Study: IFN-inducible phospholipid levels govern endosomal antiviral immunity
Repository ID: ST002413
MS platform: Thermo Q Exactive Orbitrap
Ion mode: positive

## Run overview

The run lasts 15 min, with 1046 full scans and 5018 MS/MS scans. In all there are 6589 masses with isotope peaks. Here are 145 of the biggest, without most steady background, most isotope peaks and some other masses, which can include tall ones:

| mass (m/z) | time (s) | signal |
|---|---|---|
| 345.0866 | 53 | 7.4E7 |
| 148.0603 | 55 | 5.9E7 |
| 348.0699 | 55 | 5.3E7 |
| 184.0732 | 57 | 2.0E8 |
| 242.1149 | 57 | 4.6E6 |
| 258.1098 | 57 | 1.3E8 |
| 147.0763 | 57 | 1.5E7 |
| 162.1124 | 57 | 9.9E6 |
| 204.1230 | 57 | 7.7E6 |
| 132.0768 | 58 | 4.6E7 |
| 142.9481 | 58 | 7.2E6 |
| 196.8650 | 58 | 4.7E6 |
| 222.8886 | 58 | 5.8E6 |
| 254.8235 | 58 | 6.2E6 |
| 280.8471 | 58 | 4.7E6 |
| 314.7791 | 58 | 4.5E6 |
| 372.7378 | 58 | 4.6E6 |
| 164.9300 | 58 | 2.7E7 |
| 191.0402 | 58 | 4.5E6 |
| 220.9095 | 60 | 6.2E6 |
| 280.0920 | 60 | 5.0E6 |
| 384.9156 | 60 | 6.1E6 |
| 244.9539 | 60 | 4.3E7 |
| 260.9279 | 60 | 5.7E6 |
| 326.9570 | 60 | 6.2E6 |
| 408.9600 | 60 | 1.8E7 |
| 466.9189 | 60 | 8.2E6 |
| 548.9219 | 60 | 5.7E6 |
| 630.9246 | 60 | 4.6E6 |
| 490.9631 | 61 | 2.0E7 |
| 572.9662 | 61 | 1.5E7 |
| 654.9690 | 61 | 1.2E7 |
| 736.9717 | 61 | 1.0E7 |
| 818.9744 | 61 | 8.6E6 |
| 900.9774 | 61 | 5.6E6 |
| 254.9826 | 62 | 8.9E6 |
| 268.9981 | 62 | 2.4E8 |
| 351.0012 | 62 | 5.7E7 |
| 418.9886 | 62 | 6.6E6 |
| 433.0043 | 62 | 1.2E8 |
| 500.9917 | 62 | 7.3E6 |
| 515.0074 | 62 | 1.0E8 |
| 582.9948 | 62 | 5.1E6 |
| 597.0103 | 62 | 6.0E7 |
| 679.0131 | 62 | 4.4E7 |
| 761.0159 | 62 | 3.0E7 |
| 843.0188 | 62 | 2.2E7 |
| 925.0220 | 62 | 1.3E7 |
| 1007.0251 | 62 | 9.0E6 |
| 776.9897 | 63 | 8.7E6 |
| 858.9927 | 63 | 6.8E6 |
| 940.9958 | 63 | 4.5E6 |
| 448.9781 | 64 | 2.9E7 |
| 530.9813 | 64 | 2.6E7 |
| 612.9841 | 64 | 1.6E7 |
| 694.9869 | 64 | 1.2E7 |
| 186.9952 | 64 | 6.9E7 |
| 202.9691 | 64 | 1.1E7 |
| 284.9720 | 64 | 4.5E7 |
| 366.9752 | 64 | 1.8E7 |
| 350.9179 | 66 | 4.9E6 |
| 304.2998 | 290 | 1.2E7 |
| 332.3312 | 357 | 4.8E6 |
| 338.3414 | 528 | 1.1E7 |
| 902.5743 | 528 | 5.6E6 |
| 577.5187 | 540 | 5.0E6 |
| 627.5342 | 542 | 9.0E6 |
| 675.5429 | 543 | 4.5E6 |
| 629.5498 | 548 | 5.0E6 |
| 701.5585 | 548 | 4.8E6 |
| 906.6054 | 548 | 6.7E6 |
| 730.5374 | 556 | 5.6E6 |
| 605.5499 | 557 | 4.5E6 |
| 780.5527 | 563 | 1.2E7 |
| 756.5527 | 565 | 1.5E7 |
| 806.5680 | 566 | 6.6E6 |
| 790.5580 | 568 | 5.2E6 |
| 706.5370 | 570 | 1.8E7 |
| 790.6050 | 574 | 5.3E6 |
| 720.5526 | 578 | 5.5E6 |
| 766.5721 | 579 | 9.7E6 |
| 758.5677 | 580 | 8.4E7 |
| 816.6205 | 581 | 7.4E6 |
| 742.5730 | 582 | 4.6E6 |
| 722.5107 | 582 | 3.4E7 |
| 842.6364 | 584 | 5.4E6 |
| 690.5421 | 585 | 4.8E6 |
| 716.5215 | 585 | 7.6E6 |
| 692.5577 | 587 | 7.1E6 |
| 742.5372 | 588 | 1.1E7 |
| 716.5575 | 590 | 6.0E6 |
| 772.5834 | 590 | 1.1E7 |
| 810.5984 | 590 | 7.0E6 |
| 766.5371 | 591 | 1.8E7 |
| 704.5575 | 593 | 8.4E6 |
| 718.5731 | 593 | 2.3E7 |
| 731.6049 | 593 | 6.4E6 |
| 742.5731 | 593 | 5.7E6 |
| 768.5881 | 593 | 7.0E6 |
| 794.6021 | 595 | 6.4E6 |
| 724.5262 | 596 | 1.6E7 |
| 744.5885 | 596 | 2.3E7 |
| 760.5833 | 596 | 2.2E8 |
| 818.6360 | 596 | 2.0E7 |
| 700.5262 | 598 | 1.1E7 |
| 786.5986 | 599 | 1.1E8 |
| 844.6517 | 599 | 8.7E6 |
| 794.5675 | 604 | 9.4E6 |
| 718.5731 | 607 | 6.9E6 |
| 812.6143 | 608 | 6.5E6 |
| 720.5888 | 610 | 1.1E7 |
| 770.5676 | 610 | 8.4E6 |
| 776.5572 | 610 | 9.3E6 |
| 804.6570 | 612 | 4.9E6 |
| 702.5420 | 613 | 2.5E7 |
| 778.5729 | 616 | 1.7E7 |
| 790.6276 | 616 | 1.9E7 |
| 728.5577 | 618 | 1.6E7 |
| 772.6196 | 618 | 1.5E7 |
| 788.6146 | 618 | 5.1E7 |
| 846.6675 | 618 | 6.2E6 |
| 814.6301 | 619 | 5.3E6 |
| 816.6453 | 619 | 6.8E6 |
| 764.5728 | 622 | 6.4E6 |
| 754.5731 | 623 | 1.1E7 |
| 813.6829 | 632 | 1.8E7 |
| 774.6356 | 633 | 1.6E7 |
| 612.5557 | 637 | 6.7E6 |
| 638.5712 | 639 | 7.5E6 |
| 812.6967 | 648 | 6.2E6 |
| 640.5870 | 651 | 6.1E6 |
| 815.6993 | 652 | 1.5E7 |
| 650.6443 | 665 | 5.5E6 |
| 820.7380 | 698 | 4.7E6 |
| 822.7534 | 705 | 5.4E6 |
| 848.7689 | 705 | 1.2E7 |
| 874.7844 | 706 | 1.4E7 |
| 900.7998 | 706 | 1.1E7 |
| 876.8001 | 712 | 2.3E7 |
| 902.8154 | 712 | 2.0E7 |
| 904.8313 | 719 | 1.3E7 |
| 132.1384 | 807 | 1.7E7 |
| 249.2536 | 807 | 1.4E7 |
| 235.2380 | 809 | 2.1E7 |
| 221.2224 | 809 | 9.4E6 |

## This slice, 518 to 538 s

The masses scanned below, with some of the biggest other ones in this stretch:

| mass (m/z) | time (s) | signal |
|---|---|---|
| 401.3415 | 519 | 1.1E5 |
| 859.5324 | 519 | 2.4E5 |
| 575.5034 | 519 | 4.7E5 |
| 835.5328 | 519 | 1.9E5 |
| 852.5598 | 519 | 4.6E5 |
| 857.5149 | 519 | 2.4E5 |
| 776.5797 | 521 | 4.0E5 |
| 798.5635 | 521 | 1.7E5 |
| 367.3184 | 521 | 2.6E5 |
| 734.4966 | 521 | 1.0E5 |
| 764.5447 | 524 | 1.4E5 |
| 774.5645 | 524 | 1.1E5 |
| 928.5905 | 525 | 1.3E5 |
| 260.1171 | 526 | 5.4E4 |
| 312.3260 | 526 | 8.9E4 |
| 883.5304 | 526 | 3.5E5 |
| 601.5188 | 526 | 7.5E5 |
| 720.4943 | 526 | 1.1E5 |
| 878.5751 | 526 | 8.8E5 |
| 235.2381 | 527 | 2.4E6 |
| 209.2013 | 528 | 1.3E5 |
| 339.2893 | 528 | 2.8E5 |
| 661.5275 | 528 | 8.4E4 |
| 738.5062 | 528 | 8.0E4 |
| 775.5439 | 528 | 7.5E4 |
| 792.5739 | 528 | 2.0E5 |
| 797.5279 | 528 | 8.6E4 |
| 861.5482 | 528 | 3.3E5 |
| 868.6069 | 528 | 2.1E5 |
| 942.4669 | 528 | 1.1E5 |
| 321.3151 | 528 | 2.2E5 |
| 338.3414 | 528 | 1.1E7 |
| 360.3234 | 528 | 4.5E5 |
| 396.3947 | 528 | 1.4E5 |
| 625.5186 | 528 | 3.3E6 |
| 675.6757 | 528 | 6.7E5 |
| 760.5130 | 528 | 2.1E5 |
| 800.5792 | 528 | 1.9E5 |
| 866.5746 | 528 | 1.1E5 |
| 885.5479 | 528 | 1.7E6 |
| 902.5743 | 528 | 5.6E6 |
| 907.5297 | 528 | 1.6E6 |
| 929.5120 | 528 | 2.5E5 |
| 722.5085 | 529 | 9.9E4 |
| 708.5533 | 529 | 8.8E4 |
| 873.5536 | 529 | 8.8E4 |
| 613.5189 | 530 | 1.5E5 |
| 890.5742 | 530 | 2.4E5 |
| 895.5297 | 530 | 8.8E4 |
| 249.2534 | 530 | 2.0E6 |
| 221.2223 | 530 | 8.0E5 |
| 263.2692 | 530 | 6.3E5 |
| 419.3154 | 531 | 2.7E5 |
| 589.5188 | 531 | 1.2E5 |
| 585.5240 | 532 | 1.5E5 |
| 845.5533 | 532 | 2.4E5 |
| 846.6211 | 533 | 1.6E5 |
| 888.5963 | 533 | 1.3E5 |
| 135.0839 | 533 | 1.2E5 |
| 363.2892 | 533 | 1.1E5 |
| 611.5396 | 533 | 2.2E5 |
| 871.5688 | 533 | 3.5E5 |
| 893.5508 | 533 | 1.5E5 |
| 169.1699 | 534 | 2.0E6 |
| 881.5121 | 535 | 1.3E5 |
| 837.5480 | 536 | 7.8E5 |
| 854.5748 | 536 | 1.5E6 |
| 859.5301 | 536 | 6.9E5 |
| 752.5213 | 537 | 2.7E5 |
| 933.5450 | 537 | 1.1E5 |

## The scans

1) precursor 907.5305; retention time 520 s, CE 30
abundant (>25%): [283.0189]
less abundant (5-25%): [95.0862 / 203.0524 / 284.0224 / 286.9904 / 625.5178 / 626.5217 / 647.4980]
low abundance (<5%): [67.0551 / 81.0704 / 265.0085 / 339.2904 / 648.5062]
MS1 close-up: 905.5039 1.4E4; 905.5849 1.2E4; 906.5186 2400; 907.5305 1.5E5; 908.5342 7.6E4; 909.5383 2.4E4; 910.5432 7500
Ion C47H81NaO13P+, likely [M+Na]+ of C47H81O13P; structure open. (p = 0.93). Class: Glycerophospholipids.
Assigned peaks:
339.2904 = C21H39O3+
283.0189 = C6H13NaO9P+
265.0085 = C6H11NaO8P+
203.0524 = C6H12NaO6+
95.0862 = C7H11+
81.0704 = C6H9+
67.0551 = C5H7+

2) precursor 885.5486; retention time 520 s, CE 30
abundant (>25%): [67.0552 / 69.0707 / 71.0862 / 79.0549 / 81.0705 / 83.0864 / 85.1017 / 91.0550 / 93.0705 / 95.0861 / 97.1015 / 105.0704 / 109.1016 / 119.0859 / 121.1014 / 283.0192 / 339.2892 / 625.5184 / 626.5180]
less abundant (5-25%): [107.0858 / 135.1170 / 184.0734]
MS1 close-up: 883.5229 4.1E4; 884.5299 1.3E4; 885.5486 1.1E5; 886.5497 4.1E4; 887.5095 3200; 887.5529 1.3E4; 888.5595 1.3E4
Comes out with scan 1, and together they fit one molecule, C47H81O13P, as [M+Na]+ there and [M+H]+ here. From this scan alone: Likely the lipid PI 36:2 (C45H83O13P, [M+Na]+). A better scan would help confirm this. (p = 0.74).
Assigned peaks:
283.0192 = C6H13NaO9P+
135.1170 = C10H15+
121.1014 = C9H13+
119.0859 = C9H11+
109.1016 = C8H13+
107.0858 = C8H11+
105.0704 = C8H9+
97.1015 = C7H13+
95.0861 = C7H11+
93.0705 = C7H9+
91.0550 = C7H7+
85.1017 = C6H13+
83.0864 = C6H11+
81.0705 = C6H9+
79.0549 = C6H7+
71.0862 = C5H11+
69.0707 = C5H9+
67.0552 = C5H7+

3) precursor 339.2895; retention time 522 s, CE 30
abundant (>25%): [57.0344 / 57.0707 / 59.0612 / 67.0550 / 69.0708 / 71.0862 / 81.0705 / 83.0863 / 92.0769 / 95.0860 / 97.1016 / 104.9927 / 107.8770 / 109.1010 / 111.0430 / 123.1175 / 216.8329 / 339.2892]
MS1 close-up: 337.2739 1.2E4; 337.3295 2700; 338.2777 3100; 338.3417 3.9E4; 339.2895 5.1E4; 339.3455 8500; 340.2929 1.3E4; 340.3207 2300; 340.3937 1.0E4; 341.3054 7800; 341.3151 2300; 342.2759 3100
The ion is C21H39O3+. (p = 0.99).
Assigned peaks:
339.2892 = C21H39O3+ precursor
123.1175 = C9H15+
109.1010 = C8H13+
97.1016 = C7H13+
95.0860 = C7H11+
83.0863 = C6H11+
81.0705 = C6H9+
71.0862 = C5H11+
69.0708 = C5H9+
67.0550 = C5H7+
57.0707 = C4H9+
57.0344 = C3H5O+

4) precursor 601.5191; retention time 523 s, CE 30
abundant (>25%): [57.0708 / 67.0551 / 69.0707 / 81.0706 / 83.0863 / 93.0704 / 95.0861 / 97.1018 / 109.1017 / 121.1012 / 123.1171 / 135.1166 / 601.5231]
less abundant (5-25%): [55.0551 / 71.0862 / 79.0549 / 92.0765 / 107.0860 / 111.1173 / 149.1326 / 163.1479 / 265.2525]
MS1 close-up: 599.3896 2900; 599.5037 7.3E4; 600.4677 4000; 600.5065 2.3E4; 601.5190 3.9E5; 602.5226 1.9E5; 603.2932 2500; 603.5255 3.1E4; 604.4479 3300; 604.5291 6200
The ion is C39H69O4+. (p = 0.99). Class: Glycerolipids.
Assigned peaks:
601.5231 = C39H69O4+ precursor
265.2525 = C18H33O+
163.1479 = C12H19+
149.1326 = C11H17+
135.1166 = C10H15+
123.1171 = C9H15+
121.1012 = C9H13+
111.1173 = C8H15+
109.1017 = C8H13+
107.0860 = C8H11+
97.1018 = C7H13+
95.0861 = C7H11+
93.0704 = C7H9+
83.0863 = C6H11+
81.0706 = C6H9+
79.0549 = C6H7+
71.0862 = C5H11+
69.0707 = C5H9+
67.0551 = C5H7+
57.0708 = C4H9+
55.0551 = C4H7+

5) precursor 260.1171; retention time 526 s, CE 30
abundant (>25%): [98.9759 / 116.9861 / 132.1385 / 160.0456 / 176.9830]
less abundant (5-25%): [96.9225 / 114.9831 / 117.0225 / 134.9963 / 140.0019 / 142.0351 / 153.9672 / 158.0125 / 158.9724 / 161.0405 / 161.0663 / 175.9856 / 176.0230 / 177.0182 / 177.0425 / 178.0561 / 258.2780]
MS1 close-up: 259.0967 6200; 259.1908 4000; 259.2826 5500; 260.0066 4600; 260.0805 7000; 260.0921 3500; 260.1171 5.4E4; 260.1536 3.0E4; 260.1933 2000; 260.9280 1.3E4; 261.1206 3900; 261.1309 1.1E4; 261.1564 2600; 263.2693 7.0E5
Small ions: 132.1385 C7H18NO+. No confident formula. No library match.

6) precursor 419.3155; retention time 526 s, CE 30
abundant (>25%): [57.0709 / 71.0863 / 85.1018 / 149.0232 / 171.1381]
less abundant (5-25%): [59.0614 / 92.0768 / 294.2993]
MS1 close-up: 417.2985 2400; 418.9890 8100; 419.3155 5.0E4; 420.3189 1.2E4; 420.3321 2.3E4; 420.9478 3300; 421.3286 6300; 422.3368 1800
Ion C26H43O4+, likely [M+H]+ of C26H42O4; structure open. (p = 0.84). Class: Benzene and substituted derivatives.
Assigned peaks:
171.1381 = C10H19O2+
149.0232 = C8H5O3+
85.1018 = C6H13+
71.0863 = C5H11+
57.0709 = C4H9+
Ranked candidates for C26H42O4 [M+H]+:
0.25 Diisononyl phthalate, CC(C)CCCCCCOC(=O)c1ccccc1C(=O)OCCCCCCC(C)C
0.14 Octyl decyl phthalate, CCCCCCCCCCOC(=O)c1ccccc1C(=O)OCCCCCCCC
0.11 Maxacalcitol, C=C1C(=CC=C2CCCC3(C)C2CCC3C(C)OCCC(C)(C)O)CC(O)CC1O
0.07 Dinonyl phthalate, CCCCCCCCCOC(=O)c1ccccc1C(=O)OCCCCCCCCC
0.03 Bis(3,5,5-trimethylhexyl) phthalate, CC(CCOC(=O)c1ccccc1C(=O)OCCC(C)CC(C)(C)C)CC(C)(C)C
0.40 other

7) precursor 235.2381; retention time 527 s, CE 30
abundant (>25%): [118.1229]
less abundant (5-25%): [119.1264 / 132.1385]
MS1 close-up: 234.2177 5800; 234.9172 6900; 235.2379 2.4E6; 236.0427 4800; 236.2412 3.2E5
Ion formula probably C12H31N2O2+. This spectrum alone may not be enough to confirm it. (p = 0.67).
Assigned peaks:
132.1385 = C7H18NO+ (loss of C5H13NO)
118.1229 = C6H16NO+ (loss of C6H15NO)

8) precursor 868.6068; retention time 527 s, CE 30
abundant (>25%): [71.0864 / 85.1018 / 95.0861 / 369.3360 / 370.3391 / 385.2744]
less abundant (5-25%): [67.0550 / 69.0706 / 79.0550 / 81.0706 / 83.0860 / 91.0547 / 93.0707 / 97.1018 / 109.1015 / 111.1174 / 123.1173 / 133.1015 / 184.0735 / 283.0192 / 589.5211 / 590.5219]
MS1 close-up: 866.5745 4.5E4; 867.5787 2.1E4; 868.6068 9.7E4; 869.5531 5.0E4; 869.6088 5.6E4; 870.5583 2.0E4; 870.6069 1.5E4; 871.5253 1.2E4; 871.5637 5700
Ion formula probably C48H87NO10P+. (p = 0.51).
Assigned peaks:
589.5211 = C38H69O4+
184.0735 = C5H15NO4P+
133.1015 = C10H13+
123.1173 = C9H15+
111.1174 = C8H15+
109.1015 = C8H13+
97.1018 = C7H13+
95.0861 = C7H11+
93.0707 = C7H9+
91.0547 = C7H7+
85.1018 = C6H13+
83.0860 = C6H11+
81.0706 = C6H9+
79.0550 = C6H7+
71.0864 = C5H11+
69.0706 = C5H9+
67.0550 = C5H7+

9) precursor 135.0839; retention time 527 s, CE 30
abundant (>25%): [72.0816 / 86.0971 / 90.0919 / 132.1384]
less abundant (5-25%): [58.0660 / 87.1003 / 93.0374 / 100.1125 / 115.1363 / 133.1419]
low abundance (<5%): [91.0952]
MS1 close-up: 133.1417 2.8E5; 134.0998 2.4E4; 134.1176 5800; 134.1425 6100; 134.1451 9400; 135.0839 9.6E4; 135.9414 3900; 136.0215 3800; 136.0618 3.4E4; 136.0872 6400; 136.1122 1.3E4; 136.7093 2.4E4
Small ions: 72.0816 C4H10N+, 58.0660 C3H8N+. No confident formula. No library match.

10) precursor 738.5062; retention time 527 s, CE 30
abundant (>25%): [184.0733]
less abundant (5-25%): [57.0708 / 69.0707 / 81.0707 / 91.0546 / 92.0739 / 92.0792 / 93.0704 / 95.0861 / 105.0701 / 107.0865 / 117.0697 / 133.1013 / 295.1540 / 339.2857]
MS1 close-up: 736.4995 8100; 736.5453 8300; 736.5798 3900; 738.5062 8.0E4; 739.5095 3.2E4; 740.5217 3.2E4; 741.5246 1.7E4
Ion formula probably C41H73NO8P+. (p = 0.77). Class: Glycerophospholipids.
Assigned peaks:
295.1540 = C16H23O5+
184.0733 = C5H15NO4P+
133.1013 = C10H13+
117.0697 = C9H9+
107.0865 = C8H11+
105.0701 = C8H9+
95.0861 = C7H11+
93.0704 = C7H9+
91.0546 = C7H7+
81.0707 = C6H9+
69.0707 = C5H9+
57.0708 = C4H9+

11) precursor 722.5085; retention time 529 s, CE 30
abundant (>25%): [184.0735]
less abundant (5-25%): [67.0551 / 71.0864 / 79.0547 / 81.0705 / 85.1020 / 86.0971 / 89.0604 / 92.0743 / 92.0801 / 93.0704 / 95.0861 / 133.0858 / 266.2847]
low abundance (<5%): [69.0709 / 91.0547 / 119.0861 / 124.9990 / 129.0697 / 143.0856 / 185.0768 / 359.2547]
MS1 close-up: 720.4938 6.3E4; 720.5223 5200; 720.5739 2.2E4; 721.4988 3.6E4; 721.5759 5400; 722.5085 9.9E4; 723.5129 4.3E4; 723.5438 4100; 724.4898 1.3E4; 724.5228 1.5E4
Ion formula probably C41H73NO7P+. (p = 0.61).
Assigned peaks:
266.2847 = C18H36N+
184.0735 = C5H15NO4P+
143.0856 = C11H11+
129.0697 = C10H9+
119.0861 = C9H11+
95.0861 = C7H11+
93.0704 = C7H9+
91.0547 = C7H7+
86.0971 = C5H12N+
85.1020 = C6H13+
81.0705 = C6H9+
79.0547 = C6H7+
71.0864 = C5H11+
69.0709 = C5H9+
67.0551 = C5H7+

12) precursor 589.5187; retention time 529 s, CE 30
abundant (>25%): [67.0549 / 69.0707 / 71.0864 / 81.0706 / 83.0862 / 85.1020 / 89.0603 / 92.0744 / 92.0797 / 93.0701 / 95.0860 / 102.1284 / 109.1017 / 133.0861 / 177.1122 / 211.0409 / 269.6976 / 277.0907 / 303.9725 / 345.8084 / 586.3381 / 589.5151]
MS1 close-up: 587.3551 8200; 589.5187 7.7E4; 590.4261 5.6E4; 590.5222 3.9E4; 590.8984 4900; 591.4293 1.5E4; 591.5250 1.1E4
Ion formula probably C38H69O4+. (p = 0.68).
Assigned peaks:
589.5151 = C38H69O4+ precursor
109.1017 = C8H13+
95.0860 = C7H11+
93.0701 = C7H9+
85.1020 = C6H13+
83.0862 = C6H11+
81.0706 = C6H9+
71.0864 = C5H11+
69.0707 = C5H9+
67.0549 = C5H7+

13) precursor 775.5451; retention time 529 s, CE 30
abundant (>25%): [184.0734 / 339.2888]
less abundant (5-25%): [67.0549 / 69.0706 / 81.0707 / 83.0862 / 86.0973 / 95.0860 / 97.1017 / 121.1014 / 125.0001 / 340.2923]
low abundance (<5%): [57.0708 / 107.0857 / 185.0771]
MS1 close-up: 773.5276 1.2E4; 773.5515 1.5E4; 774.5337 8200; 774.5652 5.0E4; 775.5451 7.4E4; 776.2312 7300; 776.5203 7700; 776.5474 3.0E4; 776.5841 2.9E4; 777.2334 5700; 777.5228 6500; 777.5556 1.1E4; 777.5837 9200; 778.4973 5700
Small ions: 121.1014 C9H13+, 97.1017 C7H13+, 95.0860 C7H11+, 86.0973 C5H12N+, 83.0862 C6H11+, 81.0707 C6H9+, 69.0706 C5H9+, 67.0549 C5H7+. No confident formula. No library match.

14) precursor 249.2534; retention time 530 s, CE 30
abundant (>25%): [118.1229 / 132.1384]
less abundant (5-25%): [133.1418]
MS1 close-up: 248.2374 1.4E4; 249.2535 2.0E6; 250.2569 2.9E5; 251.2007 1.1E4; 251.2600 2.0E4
Small ions: 132.1384 C7H18NO+, 118.1229 C6H16NO+. No confident formula. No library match.

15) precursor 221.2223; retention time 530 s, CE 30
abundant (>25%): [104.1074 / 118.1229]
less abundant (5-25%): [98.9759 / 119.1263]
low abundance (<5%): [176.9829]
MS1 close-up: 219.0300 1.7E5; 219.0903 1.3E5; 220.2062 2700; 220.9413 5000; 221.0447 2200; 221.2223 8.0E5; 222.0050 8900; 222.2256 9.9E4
Small ions: 118.1229 C6H16NO+, 104.1074 C5H14NO+. Possible markers: 104.1074 (choline). No confident formula. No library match.

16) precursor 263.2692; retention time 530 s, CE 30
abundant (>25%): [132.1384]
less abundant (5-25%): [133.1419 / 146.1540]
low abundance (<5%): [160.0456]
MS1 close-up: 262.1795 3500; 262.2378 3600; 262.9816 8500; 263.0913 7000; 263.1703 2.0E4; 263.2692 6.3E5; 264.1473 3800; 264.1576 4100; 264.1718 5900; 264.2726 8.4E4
Ion C14H35N2O2+, likely [2M+H]+ of C7H17NO; structure open. (p = 0.73). Class: Organonitrogen compounds. This ion alone may not settle the call.
Assigned peaks:
146.1540 = C8H20NO+ (loss of C6H15NO)
132.1384 = C7H18NO+ (loss of C7H17NO)

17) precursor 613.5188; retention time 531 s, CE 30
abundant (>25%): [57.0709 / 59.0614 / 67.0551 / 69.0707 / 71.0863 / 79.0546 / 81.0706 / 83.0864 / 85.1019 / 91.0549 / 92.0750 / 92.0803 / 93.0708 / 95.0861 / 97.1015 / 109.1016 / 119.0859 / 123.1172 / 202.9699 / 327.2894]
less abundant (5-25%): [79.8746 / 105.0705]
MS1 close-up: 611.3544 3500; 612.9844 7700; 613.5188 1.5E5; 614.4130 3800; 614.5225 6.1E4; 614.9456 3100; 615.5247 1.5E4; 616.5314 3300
Ion formula probably C40H69O4+.
Assigned peaks:
327.2894 = C20H39O3+
123.1172 = C9H15+
119.0859 = C9H11+
109.1016 = C8H13+
105.0705 = C8H9+
97.1015 = C7H13+
95.0861 = C7H11+
93.0708 = C7H9+
91.0549 = C7H7+
85.1019 = C6H13+
83.0864 = C6H11+
81.0706 = C6H9+
79.0546 = C6H7+
71.0863 = C5H11+
69.0707 = C5H9+
67.0551 = C5H7+
57.0709 = C4H9+

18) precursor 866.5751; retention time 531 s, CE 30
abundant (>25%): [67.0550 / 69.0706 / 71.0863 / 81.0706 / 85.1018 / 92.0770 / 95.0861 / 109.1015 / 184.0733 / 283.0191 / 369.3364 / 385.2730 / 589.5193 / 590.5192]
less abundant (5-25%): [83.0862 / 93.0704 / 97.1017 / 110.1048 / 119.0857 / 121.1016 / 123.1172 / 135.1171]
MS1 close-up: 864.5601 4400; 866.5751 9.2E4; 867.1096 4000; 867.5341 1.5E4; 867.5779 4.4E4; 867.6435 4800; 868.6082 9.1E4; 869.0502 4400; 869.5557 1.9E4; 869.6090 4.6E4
Ion formula probably C44H85NO13P+. (p = 0.75).
Assigned peaks:
590.5192 = C37H68NO4+
589.5193 = C38H69O4+
385.2730 = C18H42O6P+
369.3364 = C23H45O3+
184.0733 = C5H15NO4P+
135.1171 = C10H15+
123.1172 = C9H15+
121.1016 = C9H13+
119.0857 = C9H11+
109.1015 = C8H13+
97.1017 = C7H13+
95.0861 = C7H11+
93.0704 = C7H9+
85.1018 = C6H13+
83.0862 = C6H11+
81.0706 = C6H9+
71.0863 = C5H11+
69.0706 = C5H9+
67.0550 = C5H7+

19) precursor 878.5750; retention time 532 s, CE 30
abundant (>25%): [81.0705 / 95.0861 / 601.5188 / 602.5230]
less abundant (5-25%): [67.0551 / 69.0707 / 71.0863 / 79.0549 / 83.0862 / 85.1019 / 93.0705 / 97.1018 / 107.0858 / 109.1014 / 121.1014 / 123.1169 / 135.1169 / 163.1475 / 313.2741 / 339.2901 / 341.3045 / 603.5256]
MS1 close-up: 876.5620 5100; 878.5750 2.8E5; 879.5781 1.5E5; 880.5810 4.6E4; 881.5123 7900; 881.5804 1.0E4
phosphatidylinositol; PI 36:3; C45H81O13P; [M+NH4]+.
Assigned peaks:
601.5188 = C39H69O4+
339.2901 = C21H39O3+
313.2741 = C19H37O3+
135.1169 = C10H15+
123.1169 = C9H15+
121.1014 = C9H13+
109.1014 = C8H13+
107.0858 = C8H11+
97.1018 = C7H13+
95.0861 = C7H11+
93.0705 = C7H9+
85.1019 = C6H13+
83.0862 = C6H11+
81.0705 = C6H9+
79.0549 = C6H7+
71.0863 = C5H11+
69.0707 = C5H9+
67.0551 = C5H7+

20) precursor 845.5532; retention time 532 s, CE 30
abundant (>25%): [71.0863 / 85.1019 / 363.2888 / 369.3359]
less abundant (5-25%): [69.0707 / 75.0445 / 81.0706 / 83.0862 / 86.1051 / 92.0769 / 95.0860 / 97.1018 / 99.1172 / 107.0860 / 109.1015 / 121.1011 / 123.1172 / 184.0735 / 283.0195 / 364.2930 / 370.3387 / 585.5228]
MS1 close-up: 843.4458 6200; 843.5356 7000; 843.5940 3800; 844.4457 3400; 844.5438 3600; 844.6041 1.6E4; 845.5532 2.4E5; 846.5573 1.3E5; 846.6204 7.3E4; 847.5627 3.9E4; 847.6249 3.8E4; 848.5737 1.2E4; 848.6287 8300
Small ions: 123.1172 C9H15+, 121.1011 C9H13+, 109.1015 C8H13+, 107.0860 C8H11+, 99.1172 C7H15+, 97.1018 C7H13+, 95.0860 C7H11+, 85.1019 C6H13+, 83.0862 C6H11+, 81.0706 C6H9+, 75.0445 C3H7O2+, 71.0863 C5H11+, 69.0707 C5H9+. No confident formula. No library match.

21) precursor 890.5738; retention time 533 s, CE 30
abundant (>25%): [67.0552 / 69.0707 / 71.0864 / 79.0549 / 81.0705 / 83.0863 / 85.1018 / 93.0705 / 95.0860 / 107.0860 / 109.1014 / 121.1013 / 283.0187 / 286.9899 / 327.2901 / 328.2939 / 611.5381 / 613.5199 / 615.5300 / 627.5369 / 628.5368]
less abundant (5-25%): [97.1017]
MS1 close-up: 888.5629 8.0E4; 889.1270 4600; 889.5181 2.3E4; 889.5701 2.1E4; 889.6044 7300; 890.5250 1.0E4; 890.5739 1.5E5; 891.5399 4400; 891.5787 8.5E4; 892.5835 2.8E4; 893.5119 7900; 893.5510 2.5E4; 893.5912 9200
Ion formula probably C46H85NO13P+. A better scan would help confirm this. (p = 0.73).
Assigned peaks:
627.5369 = C41H71O4+
613.5199 = C40H69O4+
327.2901 = C20H39O3+
121.1013 = C9H13+
109.1014 = C8H13+
107.0860 = C8H11+
97.1017 = C7H13+
95.0860 = C7H11+
93.0705 = C7H9+
85.1018 = C6H13+
83.0863 = C6H11+
81.0705 = C6H9+
79.0549 = C6H7+
71.0864 = C5H11+
69.0707 = C5H9+
67.0552 = C5H7+

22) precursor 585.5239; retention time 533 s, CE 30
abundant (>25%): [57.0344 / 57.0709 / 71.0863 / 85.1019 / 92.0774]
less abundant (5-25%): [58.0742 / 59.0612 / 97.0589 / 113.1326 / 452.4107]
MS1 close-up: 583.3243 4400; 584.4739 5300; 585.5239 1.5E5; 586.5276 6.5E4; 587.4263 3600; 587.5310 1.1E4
Ion formula probably C39H69O3+. This ion alone may not settle the call. (p = 0.67).
Assigned peaks:
113.1326 = C8H17+
85.1019 = C6H13+
71.0863 = C5H11+
57.0709 = C4H9+
57.0344 = C3H5O+

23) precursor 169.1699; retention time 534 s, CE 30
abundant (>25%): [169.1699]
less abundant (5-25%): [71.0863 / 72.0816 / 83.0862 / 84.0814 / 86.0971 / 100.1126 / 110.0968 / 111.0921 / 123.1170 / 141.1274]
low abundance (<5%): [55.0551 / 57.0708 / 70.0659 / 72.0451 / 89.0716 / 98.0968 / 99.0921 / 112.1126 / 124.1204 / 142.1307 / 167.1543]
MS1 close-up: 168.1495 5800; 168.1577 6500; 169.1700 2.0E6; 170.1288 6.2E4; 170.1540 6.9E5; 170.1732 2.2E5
Ion formula probably C10H21N2+. (p = 0.56).
Assigned peaks:
169.1699 = C10H21N2+ precursor
123.1170 = C9H15+ (loss of CH6N2)
112.1126 = C7H14N+ (loss of C3H7N)
111.0921 = C6H11N2+ (loss of C4H10)
110.0968 = C7H12N+ (loss of C3H9N)
100.1126 = C6H14N+ (loss of C4H7N)
99.0921 = C5H11N2+ (loss of C5H10)
98.0968 = C6H12N+ (loss of C4H9N)
86.0971 = C5H12N+ (loss of C5H9N)
84.0814 = C5H10N+ (loss of C5H11N)
83.0862 = C6H11+ (loss of C4H10N2)
72.0816 = C4H10N+ (loss of C6H11N)
71.0863 = C5H11+ (loss of C5H10N2)
70.0659 = C4H8N+ (loss of C6H13N)
57.0708 = C4H9+ (loss of C6H12N2)
55.0551 = C4H7+ (loss of C6H14N2)

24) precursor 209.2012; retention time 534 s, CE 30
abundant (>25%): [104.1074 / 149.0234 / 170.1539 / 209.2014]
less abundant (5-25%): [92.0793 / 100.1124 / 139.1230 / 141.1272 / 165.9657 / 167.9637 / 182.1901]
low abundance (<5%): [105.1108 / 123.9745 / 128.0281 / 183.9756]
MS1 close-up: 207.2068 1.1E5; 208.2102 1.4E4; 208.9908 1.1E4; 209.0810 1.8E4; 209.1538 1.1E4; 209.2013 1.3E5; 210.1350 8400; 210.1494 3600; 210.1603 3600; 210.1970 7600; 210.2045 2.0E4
Ion formula probably C13H25N2+. This spectrum alone may not be enough to confirm it. Much of the strong signal is not assigned to this ion.

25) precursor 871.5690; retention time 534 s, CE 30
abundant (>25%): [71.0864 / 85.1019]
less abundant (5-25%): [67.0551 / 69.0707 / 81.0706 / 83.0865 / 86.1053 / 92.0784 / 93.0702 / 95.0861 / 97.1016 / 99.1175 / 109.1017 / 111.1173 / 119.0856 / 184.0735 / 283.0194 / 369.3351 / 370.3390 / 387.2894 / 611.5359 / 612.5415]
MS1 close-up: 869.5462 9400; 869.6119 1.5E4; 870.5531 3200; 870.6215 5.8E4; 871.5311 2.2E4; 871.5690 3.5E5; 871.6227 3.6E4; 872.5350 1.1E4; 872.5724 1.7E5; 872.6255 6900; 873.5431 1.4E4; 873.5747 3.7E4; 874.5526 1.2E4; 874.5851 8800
Small ions: 119.0856 C9H11+, 111.1173 C8H15+, 109.1017 C8H13+, 99.1175 C7H15+, 97.1016 C7H13+, 95.0861 C7H11+, 93.0702 C7H9+, 85.1019 C6H13+, 83.0865 C6H11+, 81.0706 C6H9+, 71.0864 C5H11+, 69.0707 C5H9+, 67.0551 C5H7+. No confident formula. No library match.

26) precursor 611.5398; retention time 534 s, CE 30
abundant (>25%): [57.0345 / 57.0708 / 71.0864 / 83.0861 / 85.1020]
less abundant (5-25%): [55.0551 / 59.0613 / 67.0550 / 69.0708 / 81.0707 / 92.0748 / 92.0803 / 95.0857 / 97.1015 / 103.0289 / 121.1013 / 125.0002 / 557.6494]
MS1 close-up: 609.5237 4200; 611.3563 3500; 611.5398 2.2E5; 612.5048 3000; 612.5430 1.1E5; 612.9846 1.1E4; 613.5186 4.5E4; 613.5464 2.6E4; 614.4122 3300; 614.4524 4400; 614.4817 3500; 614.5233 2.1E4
Small ions: 121.1013 C9H13+, 97.1015 C7H13+, 95.0857 C7H11+, 85.1020 C6H13+, 83.0861 C6H11+, 81.0707 C6H9+, 71.0864 C5H11+, 69.0708 C5H9+, 67.0550 C5H7+, 59.0613 C2H7N2+, 57.0708 C4H9+, 55.0551 C4H7+. No confident formula. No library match.

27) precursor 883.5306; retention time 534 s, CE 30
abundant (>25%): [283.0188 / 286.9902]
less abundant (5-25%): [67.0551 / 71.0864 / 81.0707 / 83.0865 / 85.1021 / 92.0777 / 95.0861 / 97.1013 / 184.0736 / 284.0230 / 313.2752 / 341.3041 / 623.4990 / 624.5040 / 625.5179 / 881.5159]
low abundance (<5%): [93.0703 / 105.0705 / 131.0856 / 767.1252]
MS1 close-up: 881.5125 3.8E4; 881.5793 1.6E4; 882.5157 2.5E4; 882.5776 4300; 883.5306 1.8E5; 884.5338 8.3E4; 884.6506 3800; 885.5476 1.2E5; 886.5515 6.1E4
Comes out with scan 19, and the two masses fit one molecule, C45H81O13P, as [M+NH4]+ there and [M+Na]+ here. [M+Na]+ of PI 36:3, C45H81O13P. This ion alone may not settle the call. (p = 0.91).
Assigned peaks:
313.2752 = C19H37O3+
283.0188 = C6H13NaO9P+
131.0856 = C10H11+
105.0705 = C8H9+
97.1013 = C7H13+
95.0861 = C7H11+
93.0703 = C7H9+
85.1021 = C6H13+
83.0865 = C6H11+
81.0707 = C6H9+
71.0864 = C5H11+
67.0551 = C5H7+

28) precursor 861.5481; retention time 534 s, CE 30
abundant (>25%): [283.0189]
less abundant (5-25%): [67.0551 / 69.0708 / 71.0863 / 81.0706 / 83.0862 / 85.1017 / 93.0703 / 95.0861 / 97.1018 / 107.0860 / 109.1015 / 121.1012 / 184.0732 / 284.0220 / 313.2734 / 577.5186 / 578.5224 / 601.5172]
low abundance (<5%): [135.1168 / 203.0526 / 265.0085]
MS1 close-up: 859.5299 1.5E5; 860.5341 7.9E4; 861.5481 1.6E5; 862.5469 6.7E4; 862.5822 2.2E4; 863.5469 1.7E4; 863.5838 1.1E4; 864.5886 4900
Elutes with scan 19, and the two masses fit one molecule, C45H81O13P, as [M+NH4]+ there and [M+H]+ here. The ion is then C45H82O13P+.

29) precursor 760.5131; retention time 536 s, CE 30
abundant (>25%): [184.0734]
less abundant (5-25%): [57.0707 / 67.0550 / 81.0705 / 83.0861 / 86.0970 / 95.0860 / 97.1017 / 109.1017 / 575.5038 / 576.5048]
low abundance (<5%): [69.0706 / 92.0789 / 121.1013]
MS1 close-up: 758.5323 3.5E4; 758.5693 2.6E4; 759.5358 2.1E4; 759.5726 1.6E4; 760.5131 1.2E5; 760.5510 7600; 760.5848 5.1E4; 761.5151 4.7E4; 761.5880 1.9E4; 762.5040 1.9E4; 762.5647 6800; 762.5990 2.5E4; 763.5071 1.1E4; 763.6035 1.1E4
Ion C40H75NO10P+, likely [M+H]+ of C40H74NO10P; structure open. (p = 0.97). Class: Glycerophospholipids.
Assigned peaks:
575.5038 = C37H67O4+ (loss of C3H8NO6P)
184.0734 = C5H15NO4P+
121.1013 = C9H13+
109.1017 = C8H13+
97.1017 = C7H13+
95.0860 = C7H11+
86.0970 = C5H12N+
83.0861 = C6H11+
81.0705 = C6H9+
69.0706 = C5H9+
67.0550 = C5H7+
57.0707 = C4H9+

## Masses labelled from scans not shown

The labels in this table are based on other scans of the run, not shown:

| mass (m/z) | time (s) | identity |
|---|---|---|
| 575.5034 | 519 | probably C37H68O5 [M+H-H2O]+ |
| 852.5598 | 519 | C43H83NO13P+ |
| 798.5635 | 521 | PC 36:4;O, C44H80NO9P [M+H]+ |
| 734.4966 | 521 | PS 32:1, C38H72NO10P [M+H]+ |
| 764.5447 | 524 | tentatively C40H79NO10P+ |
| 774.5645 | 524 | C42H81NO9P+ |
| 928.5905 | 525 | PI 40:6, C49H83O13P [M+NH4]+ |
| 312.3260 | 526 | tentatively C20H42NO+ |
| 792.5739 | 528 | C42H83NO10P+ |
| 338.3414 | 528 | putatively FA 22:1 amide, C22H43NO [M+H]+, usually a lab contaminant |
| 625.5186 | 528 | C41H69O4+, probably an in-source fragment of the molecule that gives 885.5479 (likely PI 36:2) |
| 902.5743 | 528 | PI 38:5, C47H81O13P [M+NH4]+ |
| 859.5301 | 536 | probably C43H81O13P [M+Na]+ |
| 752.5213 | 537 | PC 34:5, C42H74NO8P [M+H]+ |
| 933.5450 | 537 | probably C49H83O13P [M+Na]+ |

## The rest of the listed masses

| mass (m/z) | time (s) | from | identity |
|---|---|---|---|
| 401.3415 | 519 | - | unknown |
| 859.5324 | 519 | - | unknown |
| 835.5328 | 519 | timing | probably [M+H]+ of the molecule that gives 852.5598 (C43H79O13P) |
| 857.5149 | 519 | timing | probably [M+Na]+ of the molecule that gives 852.5598 (C43H79O13P) |
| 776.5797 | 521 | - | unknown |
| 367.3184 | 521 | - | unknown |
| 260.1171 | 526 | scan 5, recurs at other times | unknown (perhaps background, or a peak's tail) |
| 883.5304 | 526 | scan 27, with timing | probably [M+Na]+ of the molecule that gives 878.5751 (PI 36:3) |
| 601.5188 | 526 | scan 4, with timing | C39H69O4+, probably an in-source fragment of the molecule that gives 878.5751 (PI 36:3) |
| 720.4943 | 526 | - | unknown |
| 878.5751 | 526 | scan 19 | PI 36:3, C45H81O13P [M+NH4]+ |
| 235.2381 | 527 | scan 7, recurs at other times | tentatively C12H31N2O2+ (perhaps background, or a peak's tail) |
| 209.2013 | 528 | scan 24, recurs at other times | tentatively C13H25N2+ (the spectrum may be mixed) (perhaps background, or a peak's tail) |
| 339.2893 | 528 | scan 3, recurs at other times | C21H39O3+ (perhaps background, or a peak's tail) |
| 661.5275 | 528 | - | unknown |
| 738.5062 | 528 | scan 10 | tentatively C41H73NO8P+ |
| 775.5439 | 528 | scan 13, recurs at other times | unknown (perhaps background, or a peak's tail) |
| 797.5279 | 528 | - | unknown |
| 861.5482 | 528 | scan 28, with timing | probably [M+H]+ of the molecule that gives 878.5751 (PI 36:3) |
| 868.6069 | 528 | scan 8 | tentatively C48H87NO10P+ |
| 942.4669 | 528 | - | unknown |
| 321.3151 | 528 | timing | probably [M+H-NH3]+ of the molecule that gives 338.3414 (putatively FA 22:1 amide), usually a lab contaminant |
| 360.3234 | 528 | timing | probably [M+Na]+ of the molecule that gives 338.3414 (putatively FA 22:1 amide), usually a lab contaminant |
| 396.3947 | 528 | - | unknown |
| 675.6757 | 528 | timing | probably [2M+H]+ of the molecule that gives 338.3414 (putatively FA 22:1 amide), usually a lab contaminant |
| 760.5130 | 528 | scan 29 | probably C40H74NO10P [M+H]+ |
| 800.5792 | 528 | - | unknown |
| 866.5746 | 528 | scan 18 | tentatively C44H85NO13P+ |
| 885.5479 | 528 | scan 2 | likely PI 36:2, C45H83O13P [M+Na]+ |
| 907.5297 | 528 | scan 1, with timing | probably C47H81O13P [M+Na]+, though it may just be [M+2Na-H]+ of the molecule that gives 885.5479 (likely PI 36:2) |
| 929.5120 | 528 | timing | probably [M+2Na-H]+ of the molecule that gives 902.5743 (PI 38:5) |
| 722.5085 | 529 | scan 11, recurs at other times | tentatively C41H73NO7P+ (perhaps background, or a peak's tail) |
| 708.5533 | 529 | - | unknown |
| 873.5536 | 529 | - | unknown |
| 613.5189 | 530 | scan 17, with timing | C40H69O4+, probably an in-source fragment of the molecule that gives 890.5742 (tentatively C46H85NO13P+) |
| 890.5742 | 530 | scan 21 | tentatively C46H85NO13P+ |
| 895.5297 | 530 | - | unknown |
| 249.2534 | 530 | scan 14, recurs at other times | unknown (perhaps background, or a peak's tail) |
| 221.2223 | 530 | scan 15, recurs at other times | unknown (perhaps background, or a peak's tail) |
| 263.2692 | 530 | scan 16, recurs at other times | probably C7H17NO [2M+H]+ (perhaps background, or a peak's tail) |
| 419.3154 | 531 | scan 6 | probably C26H42O4 [M+H]+ |
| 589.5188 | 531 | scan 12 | tentatively C38H69O4+ |
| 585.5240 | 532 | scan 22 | tentatively C39H69O3+ |
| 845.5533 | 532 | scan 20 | unknown |
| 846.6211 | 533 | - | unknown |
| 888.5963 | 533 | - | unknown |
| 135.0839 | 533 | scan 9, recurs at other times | unknown (perhaps background, or a peak's tail) |
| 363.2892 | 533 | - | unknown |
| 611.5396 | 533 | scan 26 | unknown |
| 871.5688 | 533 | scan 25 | unknown |
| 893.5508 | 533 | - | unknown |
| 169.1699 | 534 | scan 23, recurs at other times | tentatively C10H21N2+ (perhaps background, or a peak's tail) |
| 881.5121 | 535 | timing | probably [M+2Na-H]+ of the molecule that gives 859.5301 (C43H81O13P) |
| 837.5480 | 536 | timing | probably [M+H]+ of the molecule that gives 859.5301 (C43H81O13P) |
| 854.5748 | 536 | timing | probably [M+NH4]+ of the molecule that gives 859.5301 (C43H81O13P) |

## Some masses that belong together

- At 519 s, 3 masses probably come from one molecule, C43H79O13P: 852.5598 [M+NH4]+, 835.5328 [M+H]+ and 857.5149 [M+Na]+.
- At 526 s, 4 masses probably come from one molecule, PI 36:3 (C45H81O13P): 878.5751 [M+NH4]+, 861.5482 [M+H]+, 883.5304 [M+Na]+ and 601.5188 fragment.
- At 528 s, 2 masses probably come from one molecule, likely PI 36:2 (C45H83O13P): 885.5479 [M+Na]+ and 625.5186 fragment.
- At 528 s, 4 masses probably come from one molecule, putatively FA 22:1 amide (C22H43NO), usually a lab contaminant: 338.3414 [M+H]+, 360.3234 [M+Na]+, 675.6757 [2M+H]+ and 321.3151 [M+H-NH3]+.
- At 528 s, 2 masses probably come from one molecule, PI 38:5 (C47H81O13P): 902.5743 [M+NH4]+ and 929.5120 [M+2Na-H]+.
- At 536 s, 4 masses probably come from one molecule, C43H81O13P: 859.5301 [M+Na]+, 837.5480 [M+H]+, 854.5748 [M+NH4]+ and 881.5121 [M+2Na-H]+.